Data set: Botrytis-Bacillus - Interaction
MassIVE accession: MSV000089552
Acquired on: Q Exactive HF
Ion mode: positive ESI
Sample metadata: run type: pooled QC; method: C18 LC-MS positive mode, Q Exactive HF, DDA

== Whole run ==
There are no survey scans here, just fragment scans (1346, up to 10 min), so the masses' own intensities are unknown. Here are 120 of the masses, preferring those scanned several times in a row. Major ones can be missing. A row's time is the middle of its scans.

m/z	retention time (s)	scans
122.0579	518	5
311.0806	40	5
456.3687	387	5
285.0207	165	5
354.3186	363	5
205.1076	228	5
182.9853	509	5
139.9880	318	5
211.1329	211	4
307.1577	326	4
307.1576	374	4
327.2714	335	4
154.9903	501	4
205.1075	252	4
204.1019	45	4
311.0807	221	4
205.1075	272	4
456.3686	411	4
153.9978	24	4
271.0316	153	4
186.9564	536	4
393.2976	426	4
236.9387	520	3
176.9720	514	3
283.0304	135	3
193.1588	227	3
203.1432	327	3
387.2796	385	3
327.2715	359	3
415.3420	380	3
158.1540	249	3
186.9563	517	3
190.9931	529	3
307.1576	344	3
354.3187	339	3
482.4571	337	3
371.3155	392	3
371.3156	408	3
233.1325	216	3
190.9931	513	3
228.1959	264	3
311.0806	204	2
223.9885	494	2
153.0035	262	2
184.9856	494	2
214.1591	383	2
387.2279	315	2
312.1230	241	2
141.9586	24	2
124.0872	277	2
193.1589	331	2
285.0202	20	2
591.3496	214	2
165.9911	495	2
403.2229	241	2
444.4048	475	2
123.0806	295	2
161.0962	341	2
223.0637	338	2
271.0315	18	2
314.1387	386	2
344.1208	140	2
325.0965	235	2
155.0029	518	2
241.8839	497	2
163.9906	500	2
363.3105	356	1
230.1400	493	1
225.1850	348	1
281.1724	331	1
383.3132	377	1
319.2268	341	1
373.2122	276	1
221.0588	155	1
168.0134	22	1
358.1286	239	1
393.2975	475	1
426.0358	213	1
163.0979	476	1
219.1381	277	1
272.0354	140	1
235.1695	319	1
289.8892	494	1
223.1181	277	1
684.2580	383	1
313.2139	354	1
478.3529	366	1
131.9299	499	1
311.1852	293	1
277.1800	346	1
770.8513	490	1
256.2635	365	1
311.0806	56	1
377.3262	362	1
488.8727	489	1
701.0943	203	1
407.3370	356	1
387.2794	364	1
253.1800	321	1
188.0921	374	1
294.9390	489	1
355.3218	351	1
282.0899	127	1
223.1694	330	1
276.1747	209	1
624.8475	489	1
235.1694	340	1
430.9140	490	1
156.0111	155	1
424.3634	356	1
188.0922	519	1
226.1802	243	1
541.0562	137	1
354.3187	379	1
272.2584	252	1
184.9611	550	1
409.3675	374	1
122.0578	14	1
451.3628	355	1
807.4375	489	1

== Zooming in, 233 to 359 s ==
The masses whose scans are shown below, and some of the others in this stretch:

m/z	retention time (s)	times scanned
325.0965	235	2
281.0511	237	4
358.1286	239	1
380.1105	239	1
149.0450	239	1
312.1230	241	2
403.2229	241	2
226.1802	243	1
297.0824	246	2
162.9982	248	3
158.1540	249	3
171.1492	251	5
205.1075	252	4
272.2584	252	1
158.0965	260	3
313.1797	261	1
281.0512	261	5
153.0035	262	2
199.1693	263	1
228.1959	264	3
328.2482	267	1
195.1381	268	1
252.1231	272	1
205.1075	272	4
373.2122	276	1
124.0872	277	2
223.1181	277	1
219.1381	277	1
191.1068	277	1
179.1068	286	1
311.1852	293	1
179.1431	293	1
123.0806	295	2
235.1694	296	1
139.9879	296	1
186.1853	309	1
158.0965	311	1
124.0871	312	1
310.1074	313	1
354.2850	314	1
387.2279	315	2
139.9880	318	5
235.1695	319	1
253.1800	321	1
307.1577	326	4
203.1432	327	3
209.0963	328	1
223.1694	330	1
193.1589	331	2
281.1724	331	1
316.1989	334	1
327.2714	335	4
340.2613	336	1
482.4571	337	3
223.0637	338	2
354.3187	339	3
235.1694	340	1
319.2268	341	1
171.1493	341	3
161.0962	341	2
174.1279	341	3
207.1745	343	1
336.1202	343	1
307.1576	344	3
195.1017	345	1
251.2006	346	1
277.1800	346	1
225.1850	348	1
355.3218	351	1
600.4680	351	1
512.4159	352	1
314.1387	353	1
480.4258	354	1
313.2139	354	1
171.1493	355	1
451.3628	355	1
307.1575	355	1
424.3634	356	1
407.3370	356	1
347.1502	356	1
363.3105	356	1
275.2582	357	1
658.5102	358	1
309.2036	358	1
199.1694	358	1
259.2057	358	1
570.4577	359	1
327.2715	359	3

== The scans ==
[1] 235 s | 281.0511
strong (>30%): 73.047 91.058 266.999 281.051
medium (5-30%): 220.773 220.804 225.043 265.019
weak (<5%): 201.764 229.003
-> Reads as siloxane background ion.

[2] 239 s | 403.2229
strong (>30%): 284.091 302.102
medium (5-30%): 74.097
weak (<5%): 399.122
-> Best ion formula, uncertain: C22H31N2O5+. Much of the strong signal is not assigned to this ion.

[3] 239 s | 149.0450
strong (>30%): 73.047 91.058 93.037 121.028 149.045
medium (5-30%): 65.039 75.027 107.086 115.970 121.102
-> Unassigned.

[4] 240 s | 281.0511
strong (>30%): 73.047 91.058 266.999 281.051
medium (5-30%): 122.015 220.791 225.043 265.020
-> Reads as siloxane background ion.

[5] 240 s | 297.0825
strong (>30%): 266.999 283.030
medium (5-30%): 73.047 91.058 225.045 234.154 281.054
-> Probably not a sample metabolite as such: iron adduct ion, FeC10H25O4S+.

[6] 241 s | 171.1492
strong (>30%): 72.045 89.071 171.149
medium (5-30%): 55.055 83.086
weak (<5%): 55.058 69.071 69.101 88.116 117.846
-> C9H19N2O+; most likely C9H18N2O as [M+H]+. No structure assigned.
Structure candidates for C9H18N2O [M+H]+, most likely first:
28% 3-Cyclohexyl-1,1-dimethylurea, CN(C)C(=O)NC1CCCCC1
72% other
Assigned peaks:
55.055 C4H7+
72.045 C3H6NO+ loss of C6H13N
83.086 C6H11+ loss of C3H8N2O
89.071 C3H9N2O+ loss of C6H10
171.149 precursor

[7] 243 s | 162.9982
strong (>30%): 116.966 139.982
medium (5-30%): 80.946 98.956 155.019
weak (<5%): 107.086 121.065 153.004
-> Reads as inorganic or metal-containing ion.

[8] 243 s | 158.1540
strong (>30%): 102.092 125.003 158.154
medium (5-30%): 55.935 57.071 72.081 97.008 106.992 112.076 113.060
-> C9H20NO+; most likely C9H19NO as [M+H]+. No structure assigned.

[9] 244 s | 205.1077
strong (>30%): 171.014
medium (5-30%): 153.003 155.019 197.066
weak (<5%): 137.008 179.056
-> Best ion formula, uncertain: C9H17O5+. Possibly formed in the source. Much of the strong signal is not assigned to this ion.

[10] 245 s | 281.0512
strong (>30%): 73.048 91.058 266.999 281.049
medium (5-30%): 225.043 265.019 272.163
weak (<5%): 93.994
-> Reads as siloxane background ion.

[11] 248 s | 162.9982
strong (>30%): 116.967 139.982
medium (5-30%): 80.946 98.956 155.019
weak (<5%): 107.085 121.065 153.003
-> Reads as inorganic or metal-containing ion.

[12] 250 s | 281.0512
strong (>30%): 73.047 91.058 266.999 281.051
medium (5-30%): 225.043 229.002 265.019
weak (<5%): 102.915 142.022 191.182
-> Reads as siloxane background ion.

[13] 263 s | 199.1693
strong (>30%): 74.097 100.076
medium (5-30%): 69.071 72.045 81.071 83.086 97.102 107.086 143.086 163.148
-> C12H23O2+; most likely C12H22O2 as [M+H]+. No structure assigned. Much of the strong signal is not assigned to this ion.

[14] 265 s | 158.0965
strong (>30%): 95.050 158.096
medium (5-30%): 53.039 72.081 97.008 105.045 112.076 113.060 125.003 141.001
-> Best ion formula, uncertain: C11H12N+. Possibly formed in the source. Much of the strong signal is not assigned to this ion.

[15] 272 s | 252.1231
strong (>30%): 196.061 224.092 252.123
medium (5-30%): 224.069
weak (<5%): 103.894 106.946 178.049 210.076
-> [M+H]+ of C13H17NO4, probably CCOC(=O)c1cc(C(=O)OCC)c(C)nc1C.
Structure candidates for C13H17NO4 [M+H]+, most likely first:
73% CCOC(=O)c1cc(C(=O)OCC)c(C)nc1C
8% diethyl 2-ethylpyridine-3,5-dicarboxylate, CCOC(=O)c1cnc(CC)c(C(=O)OCC)c1
19% other
Assigned peaks:
196.061 C9H10NO4+ loss of C4H8
210.076 C10H12NO4+ loss of C3H6
224.092 C11H14NO4+ loss of C2H4
252.123 precursor

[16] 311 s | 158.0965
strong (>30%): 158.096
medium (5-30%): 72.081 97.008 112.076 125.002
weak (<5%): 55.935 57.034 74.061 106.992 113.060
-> Best ion formula, uncertain: C11H12N+. Possibly formed in the source.

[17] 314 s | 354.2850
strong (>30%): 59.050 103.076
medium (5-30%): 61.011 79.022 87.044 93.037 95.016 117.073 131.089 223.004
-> Best ion formula, uncertain: C17H40NO6+. This spectrum alone may not be enough to confirm it.
Structure candidates for C17H36O6 [M+NH4]+, most likely first:
10% CCOCC(C)OCC(C)OCC(C)OCC(C)OCC(C)O
8% CCOC(C)COC(C)COC(C)COC(C)COC(C)CO
82% other
Assigned peaks:
59.050 C3H7O+
87.044 C4H7O2+
103.076 C5H11O2+

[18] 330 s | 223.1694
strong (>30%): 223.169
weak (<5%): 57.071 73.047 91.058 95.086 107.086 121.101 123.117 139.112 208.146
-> Composition C14H23O2+; not identified further.
Structure candidates for C14H22O2 [M+H]+, most likely first:
11% CC(=O)C1C(=O)CC(C)C2CCC(C)CC12
89% other
Assigned peaks:
57.071 C4H9+
95.086 C7H11+
107.086 C8H11+
121.101 C9H13+
123.117 C9H15+
139.112 C9H15O+ loss of C5H8O
208.146 C13H20O2+•
223.169 precursor

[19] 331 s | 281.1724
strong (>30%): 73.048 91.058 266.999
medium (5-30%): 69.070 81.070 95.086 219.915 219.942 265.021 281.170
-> Best ion formula, uncertain: C14H26NaO4+. Much of the strong signal is not assigned to this ion.

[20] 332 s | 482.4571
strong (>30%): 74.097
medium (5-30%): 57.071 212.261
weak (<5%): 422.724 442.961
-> Tentative formulas, best first: C30H60NO3+ 0.71. The first would be C30H59NO3 as [M+H]+. Assuming C30H60NO3+: assigned ions: 74.097 C4H12N+, 57.071 C4H9+.

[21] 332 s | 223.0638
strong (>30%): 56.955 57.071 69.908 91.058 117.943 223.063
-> Reads as metal adduct ion. A better scan would help confirm this.

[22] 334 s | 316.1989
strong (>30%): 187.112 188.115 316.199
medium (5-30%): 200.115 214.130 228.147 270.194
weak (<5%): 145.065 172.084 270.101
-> Composition C20H27O3+; not identified further. What was isolated is the M+1 isotope of that ion.

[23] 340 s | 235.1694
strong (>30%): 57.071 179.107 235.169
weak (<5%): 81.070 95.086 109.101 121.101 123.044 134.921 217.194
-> [M+H]+ of C15H22O2, probably 3,5-Ditert-butyl-4-hydroxybenzaldehyde, CC(C)(C)c1cc(C=O)cc(C(C)(C)C)c1O.
Structure candidates for C15H22O2 [M+H]+, most likely first:
88% 3,5-Ditert-butyl-4-hydroxybenzaldehyde, CC(C)(C)c1cc(C=O)cc(C(C)(C)C)c1O
6% 3,5-Di-tert-butylsalicylaldehyde, CC(C)(C)c1cc(C=O)c(O)c(C(C)(C)C)c1
6% other
Assigned peaks:
57.071 C4H9+ (*C(C)(C)C)
81.070 C6H9+
95.086 C7H11+
109.101 C8H13+
123.044 C7H7O2+
179.107 C11H15O2+ (*c1cc(C=O)cc(C(C)(C)C)c1O)
235.169 precursor

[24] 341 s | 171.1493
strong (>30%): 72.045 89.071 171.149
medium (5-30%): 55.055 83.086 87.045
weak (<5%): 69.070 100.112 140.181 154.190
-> C9H19N2O+; most likely C9H18N2O as [M+H]+. No structure assigned.
Structure candidates for C9H18N2O [M+H]+, most likely first:
28% 3-Cyclohexyl-1,1-dimethylurea, CN(C)C(=O)NC1CCCCC1
72% other
Assigned peaks:
55.055 C4H7+
72.045 C3H6NO+ loss of C6H13N
83.086 C6H11+ loss of C3H8N2O
89.071 C3H9N2O+ loss of C6H10
171.149 precursor

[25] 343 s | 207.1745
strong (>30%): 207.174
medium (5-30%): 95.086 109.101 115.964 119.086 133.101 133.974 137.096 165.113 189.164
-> C14H23O+; most likely C14H22O as [M+H]+. No structure assigned.
Assigned peaks:
95.086 C7H11+
109.101 C8H13+ loss of C6H10O
119.086 C9H11+ loss of C5H12O
133.101 C10H13+ loss of C4H10O
137.096 C9H13O+ loss of C5H10
189.164 C14H21+ loss of H2O
207.174 precursor

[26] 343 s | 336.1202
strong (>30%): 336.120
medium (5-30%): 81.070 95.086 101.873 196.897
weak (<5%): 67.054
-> [M+Na]+ of C18H19NO4; a weak lead is Coumarin 314, CCOC(=O)c1cc2cc3c4c(c2oc1=O)CCCN4CCC3 or something close to it. This ion alone may not settle the call.
Assigned peaks:
67.054 C5H7+
81.070 C6H9+
95.086 C7H11+
336.120 precursor

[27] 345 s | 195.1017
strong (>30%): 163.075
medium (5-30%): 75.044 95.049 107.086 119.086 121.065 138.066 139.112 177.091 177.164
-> Composition C11H15O3+; not identified further.
Assigned peaks:
75.044 C3H7O2+
95.049 C6H7O+
107.086 C8H11+ loss of C3H4O3
119.086 C9H11+ loss of C2H4O3
121.065 C8H9O+ loss of C3H6O2
139.112 C9H15O+ loss of C2O2
163.075 C10H11O2+ loss of CH4O
177.091 C11H13O2+ loss of H2O

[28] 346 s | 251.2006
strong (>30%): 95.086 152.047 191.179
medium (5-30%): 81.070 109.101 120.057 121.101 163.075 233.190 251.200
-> C16H27O2+; most likely C16H26O2 as [M+H]+. No structure assigned.
Structure candidates for C16H26O2 [M+H]+, most likely first:
25% Sclareolide, CC1(C)CCCC2(C)C1CCC1(C)OC(=O)CC12
7% CC1CCC2C(C)(C)CCCC23CC(=O)OC13C
4% CC1CCC2=C(CCCC2(C)C)C1(C)CC(=O)O
3% CC1(C)CCCC2(C)C3CCC(=O)OC3CCC12
61% other
Assigned peaks:
81.070 C6H9+
95.086 C7H11+
109.101 C8H13+
120.057 C8H8O+•
121.101 C9H13+
191.179 C14H23+ loss of C2H4O2
233.190 C16H25O+ loss of H2O
251.200 precursor

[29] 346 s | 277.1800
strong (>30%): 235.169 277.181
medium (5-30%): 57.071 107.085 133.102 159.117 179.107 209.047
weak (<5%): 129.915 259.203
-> [M+H]+ of C17H24O3; a weak lead is (2,6-ditert-butyl-4-formylphenyl) acetate, CC(=O)Oc1c(C(C)(C)C)cc(C=O)cc1C(C)(C)C or something close to it.
Structure candidates for C17H24O3 [M+H]+, most likely first:
21% (2,6-ditert-butyl-4-formylphenyl) acetate, CC(=O)Oc1c(C(C)(C)C)cc(C=O)cc1C(C)(C)C
5% (2,4-ditert-butyl-6-formylphenyl) acetate, CC(=O)Oc1c(C=O)cc(C(C)(C)C)cc1C(C)(C)C
3% (3,6-ditert-butyl-2-formylphenyl) acetate, CC(=O)Oc1c(C(C)(C)C)ccc(C(C)(C)C)c1C=O
3% CC(=O)OC=C1C=C(C(C)(C)C)C(=O)C(C(C)(C)C)=C1
68% other
Assigned peaks:
57.071 C4H9+
107.085 C8H11+
133.102 C10H13+
159.117 C12H15+
179.107 C11H15O2+ loss of C6H10O
235.169 C15H23O2+ loss of C2H2O
277.181 precursor

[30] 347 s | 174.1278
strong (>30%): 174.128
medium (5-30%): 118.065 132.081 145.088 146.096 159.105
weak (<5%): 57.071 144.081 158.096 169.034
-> [M+H]+ of C12H15N, probably 2,2,4-Trimethyl-1,2-dihydroquinoline, CC1=CC(C)(C)Nc2ccccc21.
Structure candidates for C12H15N [M+H]+, most likely first:
85% 2,2,4-Trimethyl-1,2-dihydroquinoline, CC1=CC(C)(C)Nc2ccccc21
15% other
Assigned peaks:
57.071 C4H9+
118.065 C8H8N+ loss of C4H8
132.081 C9H10N+ loss of C3H6
144.081 C10H10N+ loss of C2H6
145.088 C10H11N+•
146.096 C10H12N+ loss of C2H4
158.096 C11H12N+ loss of CH4
159.105 C11H13N+•
174.128 precursor

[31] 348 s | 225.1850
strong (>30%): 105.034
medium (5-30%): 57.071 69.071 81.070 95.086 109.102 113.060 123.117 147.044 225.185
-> C14H25O2+; most likely C14H24O2 as [M+H]+. No structure assigned.
Assigned peaks:
57.071 C4H9+
69.071 C5H9+
81.070 C6H9+
95.086 C7H11+
109.102 C8H13+
113.060 C6H9O2+
123.117 C9H15+
225.185 precursor

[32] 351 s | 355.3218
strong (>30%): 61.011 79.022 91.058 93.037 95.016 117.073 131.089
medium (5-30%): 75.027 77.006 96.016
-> No confident match or formula.

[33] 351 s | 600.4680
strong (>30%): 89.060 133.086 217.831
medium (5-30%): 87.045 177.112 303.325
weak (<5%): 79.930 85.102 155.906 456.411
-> [M+NH4]+ of C30H62O10; probably Polidocanol, CCCCCCCCCCCCOCCOCCOCCOCCOCCOCCOCCOCCOCCO or a near isomer. Class: Organooxygen compounds.
Assigned peaks:
85.102 C6H13+
87.045 C4H7O2+
89.060 C4H9O2+
133.086 C6H13O3+
177.112 C8H17O4+

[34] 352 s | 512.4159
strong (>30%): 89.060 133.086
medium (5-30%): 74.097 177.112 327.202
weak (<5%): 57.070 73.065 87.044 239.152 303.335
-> C26H58NO8+; most likely C26H54O8 as [M+NH4]+. No structure assigned.
Assigned peaks:
57.070 C4H9+
89.060 C4H9O2+
133.086 C6H13O3+
177.112 C8H17O4+
327.202 C14H31O8+

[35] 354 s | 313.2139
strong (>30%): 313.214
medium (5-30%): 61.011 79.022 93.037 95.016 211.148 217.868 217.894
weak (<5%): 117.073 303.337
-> Composition C16H34KO3+; not identified further. This ion alone may not settle the call.

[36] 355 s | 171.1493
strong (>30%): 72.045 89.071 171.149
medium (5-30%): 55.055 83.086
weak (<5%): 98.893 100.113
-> C9H19N2O+; most likely C9H18N2O as [M+H]+. No structure assigned.
Structure candidates for C9H18N2O [M+H]+, most likely first:
28% 3-Cyclohexyl-1,1-dimethylurea, CN(C)C(=O)NC1CCCCC1
72% other
Assigned peaks:
55.055 C4H7+
72.045 C3H6NO+ loss of C6H13N
83.086 C6H11+ loss of C3H8N2O
89.071 C3H9N2O+ loss of C6H10
171.149 precursor

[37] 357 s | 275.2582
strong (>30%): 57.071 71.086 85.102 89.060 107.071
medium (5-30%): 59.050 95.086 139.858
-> [M+H]+ of C16H34O3; probably 2-(2-dodecoxyethoxy)ethanol, CCCCCCCCCCCCOCCOCCO or a near isomer. Class: Organooxygen compounds.
Assigned peaks:
57.071 C4H9+
59.050 C3H7O+
71.086 C5H11+
85.102 C6H13+
95.086 C7H11+
107.071 C4H11O3+

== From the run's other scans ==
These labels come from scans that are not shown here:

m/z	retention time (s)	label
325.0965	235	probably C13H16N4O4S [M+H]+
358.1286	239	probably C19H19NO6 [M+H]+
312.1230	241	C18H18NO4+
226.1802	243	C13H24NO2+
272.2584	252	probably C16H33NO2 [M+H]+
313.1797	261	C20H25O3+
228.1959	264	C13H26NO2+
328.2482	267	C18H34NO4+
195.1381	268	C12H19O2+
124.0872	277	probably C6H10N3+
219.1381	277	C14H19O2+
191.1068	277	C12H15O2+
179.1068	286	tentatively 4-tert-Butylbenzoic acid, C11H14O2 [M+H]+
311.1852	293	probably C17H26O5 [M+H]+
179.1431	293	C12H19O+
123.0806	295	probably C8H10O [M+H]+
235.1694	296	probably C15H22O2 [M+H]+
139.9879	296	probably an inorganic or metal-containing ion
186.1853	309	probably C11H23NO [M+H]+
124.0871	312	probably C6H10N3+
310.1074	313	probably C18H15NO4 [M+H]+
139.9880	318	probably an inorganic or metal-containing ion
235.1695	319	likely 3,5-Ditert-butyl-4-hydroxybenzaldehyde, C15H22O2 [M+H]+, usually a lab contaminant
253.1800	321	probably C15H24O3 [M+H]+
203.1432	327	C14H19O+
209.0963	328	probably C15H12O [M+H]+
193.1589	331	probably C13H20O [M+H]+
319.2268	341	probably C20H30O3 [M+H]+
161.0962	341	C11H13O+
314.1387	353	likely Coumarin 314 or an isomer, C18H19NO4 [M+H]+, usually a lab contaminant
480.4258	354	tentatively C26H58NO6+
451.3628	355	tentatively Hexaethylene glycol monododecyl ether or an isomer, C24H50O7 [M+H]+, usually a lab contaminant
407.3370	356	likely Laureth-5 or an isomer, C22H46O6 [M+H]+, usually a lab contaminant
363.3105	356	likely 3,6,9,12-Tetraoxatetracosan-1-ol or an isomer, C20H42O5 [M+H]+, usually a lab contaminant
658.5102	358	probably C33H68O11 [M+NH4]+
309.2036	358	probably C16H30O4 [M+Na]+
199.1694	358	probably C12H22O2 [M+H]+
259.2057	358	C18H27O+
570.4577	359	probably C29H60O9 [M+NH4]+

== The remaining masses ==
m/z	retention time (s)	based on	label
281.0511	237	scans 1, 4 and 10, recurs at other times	probably a siloxane background ion (perhaps background, or a peak's tail)
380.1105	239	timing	probably [M+Na]+ of the molecule that gives 358.1286 (C19H19NO6)
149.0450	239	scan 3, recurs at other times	not assigned (perhaps background, or a peak's tail)
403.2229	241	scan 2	tentatively C22H31N2O5+ (the spectrum may be mixed)
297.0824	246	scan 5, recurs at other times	probably an iron adduct ion (perhaps background, or a peak's tail)
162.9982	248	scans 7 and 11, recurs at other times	probably an inorganic or metal-containing ion (perhaps background, or a peak's tail)
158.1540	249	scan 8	probably C9H19NO [M+H]+
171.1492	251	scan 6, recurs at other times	probably C9H18N2O [M+H]+ (perhaps background, or a peak's tail)
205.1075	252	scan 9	tentatively C9H17O5+ (the spectrum may be mixed)
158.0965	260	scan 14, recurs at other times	tentatively C11H12N+ (the spectrum may be mixed) (perhaps background, or a peak's tail)
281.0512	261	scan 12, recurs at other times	probably a siloxane background ion (perhaps background, or a peak's tail)
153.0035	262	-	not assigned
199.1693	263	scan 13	probably C12H22O2 [M+H]+ (the spectrum may be mixed)
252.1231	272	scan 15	likely CCOC(=O)c1cc(C(=O)OCC)c(C)nc1C, C13H17NO4 [M+H]+
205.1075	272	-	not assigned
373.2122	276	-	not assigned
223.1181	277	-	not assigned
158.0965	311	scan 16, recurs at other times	tentatively C11H12N+ (perhaps background, or a peak's tail)
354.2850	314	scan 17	tentatively C17H40NO6+
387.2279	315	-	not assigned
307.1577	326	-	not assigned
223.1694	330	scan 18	C14H23O2+
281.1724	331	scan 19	tentatively C14H26NaO4+ (the spectrum may be mixed)
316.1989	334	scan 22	perhaps an isotope peak of C20H27O3+
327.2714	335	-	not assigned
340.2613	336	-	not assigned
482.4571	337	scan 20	not assigned
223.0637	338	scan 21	probably a metal adduct ion
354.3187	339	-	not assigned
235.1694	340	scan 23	likely 3,5-Ditert-butyl-4-hydroxybenzaldehyde, C15H22O2 [M+H]+, usually a lab contaminant
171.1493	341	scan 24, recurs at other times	probably C9H18N2O [M+H]+ (perhaps background, or a peak's tail)
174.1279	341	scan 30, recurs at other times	likely 2,2,4-Trimethyl-1,2-dihydroquinoline, C12H15N [M+H]+, usually a lab contaminant (perhaps background, or a peak's tail)
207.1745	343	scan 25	probably C14H22O [M+H]+
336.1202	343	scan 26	tentatively Coumarin 314 or an isomer, C18H19NO4 [M+Na]+, usually a lab contaminant
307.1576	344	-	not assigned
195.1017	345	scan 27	C11H15O3+
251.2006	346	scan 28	probably C16H26O2 [M+H]+
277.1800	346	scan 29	tentatively (2,6-ditert-butyl-4-formylphenyl) acetate or an isomer, C17H24O3 [M+H]+, usually a lab contaminant
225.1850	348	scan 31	probably C14H24O2 [M+H]+
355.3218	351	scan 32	not assigned
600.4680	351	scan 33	likely Polidocanol or an isomer, C30H62O10 [M+NH4]+, usually a lab contaminant
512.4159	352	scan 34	probably C26H54O8 [M+NH4]+
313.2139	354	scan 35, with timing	probably [M+K]+ of the molecule that gives 275.2582 (likely 2-(2-dodecoxyethoxy)ethanol or an isomer), usually a lab contaminant
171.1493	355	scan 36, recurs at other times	probably C9H18N2O [M+H]+ (perhaps background, or a peak's tail)
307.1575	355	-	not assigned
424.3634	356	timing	probably [M+NH4]+ of the molecule that gives 407.3370 (likely Laureth-5 or an isomer), usually a lab contaminant
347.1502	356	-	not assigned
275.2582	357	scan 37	likely 2-(2-dodecoxyethoxy)ethanol or an isomer, C16H34O3 [M+H]+, usually a lab contaminant
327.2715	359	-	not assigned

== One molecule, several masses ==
- At 239 s, 2 masses probably come from one molecule, C19H19NO6: 358.1286 [M+H]+ and 380.1105 [M+Na]+.
- At 356 s, 2 masses probably come from one molecule, likely Laureth-5 or an isomer (C22H46O6), usually a lab contaminant: 407.3370 [M+H]+ and 424.3634 [M+NH4]+.
- At 357 s, 2 masses probably come from one molecule, likely 2-(2-dodecoxyethoxy)ethanol or an isomer (C16H34O3), usually a lab contaminant: 275.2582 [M+H]+ and 313.2139 [M+K]+.